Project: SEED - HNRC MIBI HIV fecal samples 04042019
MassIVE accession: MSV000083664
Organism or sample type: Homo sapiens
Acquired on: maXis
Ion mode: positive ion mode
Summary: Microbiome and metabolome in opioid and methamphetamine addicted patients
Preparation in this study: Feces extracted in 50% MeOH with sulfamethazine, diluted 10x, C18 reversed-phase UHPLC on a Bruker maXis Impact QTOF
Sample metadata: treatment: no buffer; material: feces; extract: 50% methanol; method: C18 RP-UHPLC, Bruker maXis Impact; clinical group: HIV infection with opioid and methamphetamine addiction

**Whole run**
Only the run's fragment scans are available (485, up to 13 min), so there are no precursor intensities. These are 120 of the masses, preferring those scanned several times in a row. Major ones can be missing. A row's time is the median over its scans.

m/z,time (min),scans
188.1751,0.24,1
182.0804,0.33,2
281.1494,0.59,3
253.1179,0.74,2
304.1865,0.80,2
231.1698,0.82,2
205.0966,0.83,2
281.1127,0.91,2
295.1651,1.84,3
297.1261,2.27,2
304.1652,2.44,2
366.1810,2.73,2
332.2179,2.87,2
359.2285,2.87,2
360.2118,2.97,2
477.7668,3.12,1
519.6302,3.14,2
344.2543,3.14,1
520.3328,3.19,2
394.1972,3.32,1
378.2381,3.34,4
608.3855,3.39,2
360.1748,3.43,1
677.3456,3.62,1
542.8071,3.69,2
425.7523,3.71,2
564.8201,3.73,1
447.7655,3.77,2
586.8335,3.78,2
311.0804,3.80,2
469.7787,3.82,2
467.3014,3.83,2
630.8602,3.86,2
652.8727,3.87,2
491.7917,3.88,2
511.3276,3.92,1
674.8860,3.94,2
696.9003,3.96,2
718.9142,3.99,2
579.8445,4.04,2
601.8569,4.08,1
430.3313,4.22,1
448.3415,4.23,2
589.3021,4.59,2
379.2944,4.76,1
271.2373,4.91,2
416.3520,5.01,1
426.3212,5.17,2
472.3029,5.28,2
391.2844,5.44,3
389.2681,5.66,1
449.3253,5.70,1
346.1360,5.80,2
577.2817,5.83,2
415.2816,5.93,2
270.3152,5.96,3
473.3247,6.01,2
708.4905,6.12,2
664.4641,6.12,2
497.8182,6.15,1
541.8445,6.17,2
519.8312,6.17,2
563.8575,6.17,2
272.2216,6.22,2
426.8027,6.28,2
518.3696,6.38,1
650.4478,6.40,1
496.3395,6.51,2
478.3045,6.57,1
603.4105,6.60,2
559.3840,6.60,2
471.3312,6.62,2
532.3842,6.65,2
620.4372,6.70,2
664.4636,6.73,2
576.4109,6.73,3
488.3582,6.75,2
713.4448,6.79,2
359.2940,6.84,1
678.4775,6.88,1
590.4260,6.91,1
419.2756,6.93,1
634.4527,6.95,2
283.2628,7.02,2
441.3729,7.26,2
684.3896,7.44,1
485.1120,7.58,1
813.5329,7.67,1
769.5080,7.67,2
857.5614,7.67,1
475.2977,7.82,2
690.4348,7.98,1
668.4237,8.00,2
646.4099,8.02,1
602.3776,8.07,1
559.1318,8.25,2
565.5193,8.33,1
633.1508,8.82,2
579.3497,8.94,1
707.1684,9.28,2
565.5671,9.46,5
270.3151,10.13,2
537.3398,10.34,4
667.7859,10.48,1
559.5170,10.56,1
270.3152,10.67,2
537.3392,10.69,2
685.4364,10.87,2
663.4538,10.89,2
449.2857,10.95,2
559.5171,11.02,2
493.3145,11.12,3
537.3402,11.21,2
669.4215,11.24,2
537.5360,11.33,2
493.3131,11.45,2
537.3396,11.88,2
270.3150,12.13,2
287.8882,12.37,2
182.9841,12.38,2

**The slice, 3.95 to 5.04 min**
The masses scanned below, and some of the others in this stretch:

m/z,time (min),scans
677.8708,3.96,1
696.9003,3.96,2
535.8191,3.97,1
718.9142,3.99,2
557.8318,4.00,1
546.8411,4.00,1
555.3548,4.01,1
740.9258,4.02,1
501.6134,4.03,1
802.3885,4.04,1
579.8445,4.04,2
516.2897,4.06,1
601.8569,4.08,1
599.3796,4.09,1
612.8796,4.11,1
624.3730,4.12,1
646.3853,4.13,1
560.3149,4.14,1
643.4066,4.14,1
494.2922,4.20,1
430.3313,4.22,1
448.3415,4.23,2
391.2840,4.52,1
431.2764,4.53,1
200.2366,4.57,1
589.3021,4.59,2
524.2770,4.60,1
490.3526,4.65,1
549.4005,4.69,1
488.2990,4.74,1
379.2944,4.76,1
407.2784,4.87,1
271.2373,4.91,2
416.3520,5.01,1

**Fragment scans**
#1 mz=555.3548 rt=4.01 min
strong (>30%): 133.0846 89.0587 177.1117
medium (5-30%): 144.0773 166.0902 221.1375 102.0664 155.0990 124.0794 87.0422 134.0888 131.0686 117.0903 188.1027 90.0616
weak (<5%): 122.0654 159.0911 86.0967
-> Low-mass fragments fit 117.0903 C6H13O2+, 89.0587 C4H9O2+. Possible markers: 89.0587 (polyethylene glycol unit).

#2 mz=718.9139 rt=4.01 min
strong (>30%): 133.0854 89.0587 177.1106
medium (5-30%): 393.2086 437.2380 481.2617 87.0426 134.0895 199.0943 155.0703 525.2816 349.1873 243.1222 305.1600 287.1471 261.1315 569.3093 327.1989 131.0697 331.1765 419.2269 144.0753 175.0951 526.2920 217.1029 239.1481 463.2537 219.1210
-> Low-mass fragments fit 144.0753 C5H10N3O2+, 133.0854 C6H13O3+, 131.0697 C6H11O3+, 89.0587 C4H9O2+. Possible markers: 133.0854 (polyethylene glycol unit), 89.0587 (polyethylene glycol unit).

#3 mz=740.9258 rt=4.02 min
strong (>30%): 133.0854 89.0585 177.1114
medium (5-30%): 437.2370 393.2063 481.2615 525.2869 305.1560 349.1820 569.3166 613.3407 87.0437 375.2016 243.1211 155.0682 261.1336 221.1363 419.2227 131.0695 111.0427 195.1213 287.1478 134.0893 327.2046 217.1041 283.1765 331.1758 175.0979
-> Low-mass fragments fit 133.0854 C6H13O3+, 131.0695 C6H11O3+, 89.0585 C4H9O2+, 87.0437 C4H7O2+. Possible markers: 133.0854 (polyethylene glycol unit), 89.0585 (polyethylene glycol unit).

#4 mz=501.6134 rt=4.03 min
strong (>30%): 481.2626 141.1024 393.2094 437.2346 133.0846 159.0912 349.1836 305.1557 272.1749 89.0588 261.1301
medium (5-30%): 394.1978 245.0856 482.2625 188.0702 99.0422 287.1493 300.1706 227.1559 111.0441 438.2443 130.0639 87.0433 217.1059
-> Low-mass fragments fit 159.0912 C10H11N2+, 130.0639 C9H8N+, 111.0441 C6H7O2+, 89.0588 C4H9O2+, 87.0433 C4H7O2+. Possible markers: 159.0912 (tryptophan immonium), 130.0639 (indole methylene), 89.0588 (polyethylene glycol unit).

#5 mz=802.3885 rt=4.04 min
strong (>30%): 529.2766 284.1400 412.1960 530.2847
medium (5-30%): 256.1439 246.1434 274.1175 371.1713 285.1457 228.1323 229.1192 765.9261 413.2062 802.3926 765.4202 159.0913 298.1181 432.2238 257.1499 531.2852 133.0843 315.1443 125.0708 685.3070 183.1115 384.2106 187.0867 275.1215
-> C40H52N9O9+; most likely C40H51N9O9 as [M+H]+. No structure assigned. Likely class: Carboxylic acids and derivatives.
Structure candidates for C40H51N9O9 [M+H]+, most likely first:
  CC(C)C(NC(=O)C(CCC(N)=O)NC(=O)C(Cc1c[nH]c2ccccc12)NC(=O)C1CCCN1C(=O)C(Cc1c[nH]c2ccccc12)NC(=O)C(N)CO)C(=O)O (in silico) (0.18)
  none of these (0.82)
Fragment ions:
  802.3926: C40H52N9O9+ (precursor)
  274.1175: C14H16N3O3+
  246.1434: C10H20N3O4+
  228.1323: C10H18N3O3+
  183.1115: C9H15N2O2+
  159.0913: C10H11N2+
  125.0708: C6H9N2O+

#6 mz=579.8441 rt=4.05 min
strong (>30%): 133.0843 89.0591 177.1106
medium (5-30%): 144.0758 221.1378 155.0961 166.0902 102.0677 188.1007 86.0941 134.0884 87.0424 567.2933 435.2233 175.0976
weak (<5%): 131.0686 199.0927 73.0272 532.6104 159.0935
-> Low-mass fragments fit 144.0758 C5H10N3O2+, 89.0591 C4H9O2+. Possible markers: 89.0591 (polyethylene glycol unit).

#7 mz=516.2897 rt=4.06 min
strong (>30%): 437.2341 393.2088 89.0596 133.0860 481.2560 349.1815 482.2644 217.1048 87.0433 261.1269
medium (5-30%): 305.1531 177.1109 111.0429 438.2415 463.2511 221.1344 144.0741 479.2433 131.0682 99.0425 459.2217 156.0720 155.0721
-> Losses from the precursor: C6H6 to 438.2415. Low-mass fragments fit 89.0596 C4H9O2+, 87.0433 C4H7O2+. Possible markers: 89.0596 (polyethylene glycol unit).

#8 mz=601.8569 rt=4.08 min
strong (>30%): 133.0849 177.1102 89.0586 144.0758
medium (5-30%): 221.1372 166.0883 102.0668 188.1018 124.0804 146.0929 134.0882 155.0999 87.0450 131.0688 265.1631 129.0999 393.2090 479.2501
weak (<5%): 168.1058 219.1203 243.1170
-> Low-mass fragments fit 144.0758 C5H10N3O2+, 133.0849 C6H13O3+, 89.0586 C4H9O2+. Possible markers: 133.0849 (polyethylene glycol unit), 89.0586 (polyethylene glycol unit).

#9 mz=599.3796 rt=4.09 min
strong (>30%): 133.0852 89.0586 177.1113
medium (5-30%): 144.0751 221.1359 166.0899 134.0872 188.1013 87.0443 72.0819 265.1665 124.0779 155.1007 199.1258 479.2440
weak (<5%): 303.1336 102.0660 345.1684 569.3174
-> Low-mass fragments fit 144.0751 C5H10N3O2+, 133.0852 C6H13O3+, 89.0586 C4H9O2+. Possible markers: 133.0852 (polyethylene glycol unit), 89.0586 (polyethylene glycol unit).

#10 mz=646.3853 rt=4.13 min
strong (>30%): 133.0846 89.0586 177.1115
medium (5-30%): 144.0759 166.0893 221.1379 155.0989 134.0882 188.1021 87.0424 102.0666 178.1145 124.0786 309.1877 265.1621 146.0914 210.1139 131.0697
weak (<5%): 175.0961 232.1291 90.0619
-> Low-mass fragments fit 146.0914 C5H12N3O2+, 144.0759 C5H10N3O2+, 131.0697 C6H11O3+, 89.0586 C4H9O2+. Possible markers: 89.0586 (polyethylene glycol unit).

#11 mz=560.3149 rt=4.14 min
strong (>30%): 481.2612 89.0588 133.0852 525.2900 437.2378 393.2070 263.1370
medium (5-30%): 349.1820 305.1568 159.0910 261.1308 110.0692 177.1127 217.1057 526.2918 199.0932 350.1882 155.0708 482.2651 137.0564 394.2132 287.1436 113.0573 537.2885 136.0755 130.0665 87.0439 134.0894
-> Low-mass fragments fit 159.0910 C10H11N2+, 136.0755 C8H10NO+, 133.0852 C6H13O3+, 89.0588 C4H9O2+, 87.0439 C4H7O2+. Possible markers: 159.0910 (tryptophan immonium), 133.0852 (polyethylene glycol unit), 89.0588 (polyethylene glycol unit).

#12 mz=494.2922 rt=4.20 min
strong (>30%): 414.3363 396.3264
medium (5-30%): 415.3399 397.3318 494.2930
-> Ion formula probably C27H44NO5S+. A better scan would help confirm this.

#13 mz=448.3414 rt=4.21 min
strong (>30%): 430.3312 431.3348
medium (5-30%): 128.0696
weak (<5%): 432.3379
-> The ion is C27H46NO4+.

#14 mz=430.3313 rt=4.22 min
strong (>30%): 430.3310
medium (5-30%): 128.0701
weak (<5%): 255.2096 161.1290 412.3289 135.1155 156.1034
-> The ion is C27H44NO3+.
Fragment ions:
  430.3310: C27H44NO3+ (precursor)
  255.2096: C19H27+
  135.1155: C10H15+
  128.0701: C6H10NO2+

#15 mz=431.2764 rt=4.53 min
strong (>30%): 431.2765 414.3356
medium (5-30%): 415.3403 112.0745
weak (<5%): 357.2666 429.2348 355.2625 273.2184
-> The ion is C24H40NaO5+. A better scan would help confirm this.

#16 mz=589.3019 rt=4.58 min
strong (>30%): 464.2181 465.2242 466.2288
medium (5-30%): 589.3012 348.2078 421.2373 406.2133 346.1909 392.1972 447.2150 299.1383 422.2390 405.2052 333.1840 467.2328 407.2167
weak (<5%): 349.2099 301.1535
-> C33H41N4O6+; most likely C33H40N4O6 as [M+H]+. No structure assigned. Likely class: Tetrapyrroles and derivatives.
Structure candidates for C33H40N4O6 [M+H]+, most likely first:
  CC=C1C(=CC2=NC(=Cc3[nH]c(CC4NC(=O)C(CC)=C4C)c(C)c3CCC(=O)O)C(CCC(=O)O)=C2C)NC(=O)C1C (in silico) (0.13)
  none of these (0.87)
Fragment ions:
  589.3012: C33H41N4O6+ (precursor)
  465.2242: C28H33O6+
  464.2181: C31H30NO3+
  447.2150: C28H31O5+
  406.2133: C29H28NO+
  405.2052: C26H29O4+
  392.1972: C28H26NO+
  348.2078: C24H28O2+•
  346.1909: C24H26O2+•
  333.1840: C23H25O2+
  301.1535: C17H21N2O3+
  299.1383: C17H19N2O3+

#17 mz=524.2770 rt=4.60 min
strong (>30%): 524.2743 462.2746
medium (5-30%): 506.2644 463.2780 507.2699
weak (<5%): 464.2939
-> Formula C27H34FN7O3 ([M+H]+), rings plus double bonds: 14. No structure assigned.
Fragment ions:
  524.2743: C27H35FN7O3+ (precursor)
  506.2644: C27H33FN7O2+ (loss of H2O)
  462.2746: C26H33FN7+ (loss of CH2O3)

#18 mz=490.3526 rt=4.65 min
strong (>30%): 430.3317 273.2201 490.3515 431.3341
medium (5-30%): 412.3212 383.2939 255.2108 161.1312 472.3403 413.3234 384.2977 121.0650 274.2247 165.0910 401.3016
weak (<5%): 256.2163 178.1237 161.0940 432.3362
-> The ion is C29H48NO5+. A better scan would help confirm this.

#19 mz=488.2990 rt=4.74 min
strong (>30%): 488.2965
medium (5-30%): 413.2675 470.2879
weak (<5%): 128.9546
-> Ion formula probably C28H42NO6+.
Fragment ions:
  488.2965: C28H42NO6+ (precursor)
  470.2879: C28H40NO5+ (loss of H2O)
  413.2675: C26H37O4+ (loss of C2H5NO2)

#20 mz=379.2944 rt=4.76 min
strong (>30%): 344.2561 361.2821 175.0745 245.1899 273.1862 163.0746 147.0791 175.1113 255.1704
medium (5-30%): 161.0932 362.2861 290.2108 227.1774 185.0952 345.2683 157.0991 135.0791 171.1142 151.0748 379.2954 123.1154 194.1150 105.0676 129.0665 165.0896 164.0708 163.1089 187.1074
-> C22H39N2O3+; most likely C22H38N2O3 as [M+H]+. No structure assigned.
Fragment ions:
  379.2954: C22H39N2O3+ (precursor)
  361.2821: C22H37N2O2+ (loss of H2O)
  344.2561: C22H34NO2+ (loss of H2O + NH3)
  290.2108: C18H28NO2+ (loss of C4H11NO)
  187.1074: C8H15N2O3+
  185.0952: C13H13O+
  175.1113: C12H15O+
  175.0745: C11H11O2+
  165.0896: C10H13O2+
  163.0746: C10H11O2+
  151.0748: C9H11O2+
  147.0791: C10H11O+
  135.0791: C9H11O+
  123.1154: C9H15+

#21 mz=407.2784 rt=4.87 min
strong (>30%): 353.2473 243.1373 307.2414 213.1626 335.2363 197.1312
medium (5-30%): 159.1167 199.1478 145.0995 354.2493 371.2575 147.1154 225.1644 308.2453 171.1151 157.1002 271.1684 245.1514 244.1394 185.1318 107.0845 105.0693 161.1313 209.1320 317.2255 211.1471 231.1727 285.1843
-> Likely 3-alpha-7-beta-12-keto, CC(CCC(=O)O)C1CCC2C3C(O)CC4CC(O)CCC4(C)C3CC(=O)C12C (C24H38O5, [M+H]+). Likely class: Steroids and steroid derivatives.
Structure candidates for C24H38O5 [M+H]+, most likely first:
  3-alpha-7-beta-12-keto, CC(CCC(=O)O)C1CCC2C3C(O)CC4CC(O)CCC4(C)C3CC(=O)C12C (0.80)
  CC(CCC(=O)O)C1CC(=O)C2C3CCC4CC(O)CCC4(C)C3CC(O)C12C (0.03)
  none of these (0.17)
Fragment ions:
  335.2363: C24H31O+
  317.2255: C24H29+
  307.2414: C23H31+
  245.1514: C16H21O2+
  231.1727: C16H23O+
  213.1626: C16H21+
  211.1471: C16H19+
  209.1320: C16H17+
  199.1478: C15H19+
  197.1312: C15H17+
  185.1318: C14H17+
  171.1151: C13H15+
  161.1313: C12H17+
  159.1167: C12H15+
  157.1002: C12H13+
  147.1154: C11H15+
  145.0995: C11H13+
  107.0845: C8H11+
  105.0693: C8H9+

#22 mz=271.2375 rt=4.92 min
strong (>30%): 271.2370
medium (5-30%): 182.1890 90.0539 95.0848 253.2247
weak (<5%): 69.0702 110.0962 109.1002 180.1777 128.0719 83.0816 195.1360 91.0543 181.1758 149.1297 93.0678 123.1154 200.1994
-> Ion formula probably C15H31N2O2+.
Fragment ions:
  271.2370: C15H31N2O2+ (precursor)
  253.2247: C15H29N2O+ (loss of H2O)
  200.1994: C12H26NO+ (loss of C3H5NO)
  182.1890: C12H24N+ (loss of C3H7NO2)
  123.1154: C9H15+
  110.0962: C7H12N+
  109.1002: C8H13+
  95.0848: C7H11+
  90.0539: C3H8NO2+
  69.0702: C5H9+

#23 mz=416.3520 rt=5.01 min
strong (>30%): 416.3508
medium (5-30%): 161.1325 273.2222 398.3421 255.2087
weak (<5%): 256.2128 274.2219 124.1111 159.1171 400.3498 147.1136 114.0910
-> The ion is C27H46NO2+. A better scan would help confirm this.

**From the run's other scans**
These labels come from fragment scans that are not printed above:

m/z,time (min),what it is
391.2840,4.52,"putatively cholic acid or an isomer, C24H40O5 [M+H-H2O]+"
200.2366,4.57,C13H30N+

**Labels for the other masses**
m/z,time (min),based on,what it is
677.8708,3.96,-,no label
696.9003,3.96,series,"probably an ethoxylated polymer, in a series with steps of C2H4O"
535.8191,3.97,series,"probably an ethoxylated polymer, in a series with steps of C2H4O"
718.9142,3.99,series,"probably an ethoxylated polymer, in a series with steps of C2H4O"
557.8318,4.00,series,"probably an ethoxylated polymer, in a series with steps of C2H4O"
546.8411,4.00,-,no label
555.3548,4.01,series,"probably an ethoxylated polymer, in a series with steps of C2H4O"
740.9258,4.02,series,"probably an ethoxylated polymer, in a series with steps of C2H4O"
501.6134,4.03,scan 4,no label
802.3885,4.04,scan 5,probably C40H51N9O9 [M+H]+
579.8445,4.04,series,"probably an ethoxylated polymer, in a series with steps of C2H4O"
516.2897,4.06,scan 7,no label
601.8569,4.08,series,"probably an ethoxylated polymer, in a series with steps of C2H4O"
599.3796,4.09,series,"probably an ethoxylated polymer, in a series with steps of C2H4O"
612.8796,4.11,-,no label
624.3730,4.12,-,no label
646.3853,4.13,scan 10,no label
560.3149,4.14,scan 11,no label
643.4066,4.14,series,"probably an ethoxylated polymer, in a series with steps of C2H4O"
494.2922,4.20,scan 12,tentatively C27H44NO5S+
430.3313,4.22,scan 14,C27H44NO3+
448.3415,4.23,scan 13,probably C27H46NO4+
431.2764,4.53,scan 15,probably C24H40NaO5+
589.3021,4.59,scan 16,probably C33H40N4O6 [M+H]+
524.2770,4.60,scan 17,probably C27H34FN7O3 [M+H]+
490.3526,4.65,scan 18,probably C29H48NO5+
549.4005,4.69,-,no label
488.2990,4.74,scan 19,tentatively C28H42NO6+
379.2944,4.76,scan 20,probably C22H38N2O3 [M+H]+
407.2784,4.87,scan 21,"likely 3-alpha-7-beta-12-keto, C24H38O5 [M+H]+"
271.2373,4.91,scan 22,tentatively C15H31N2O2+
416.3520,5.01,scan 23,probably C27H46NO2+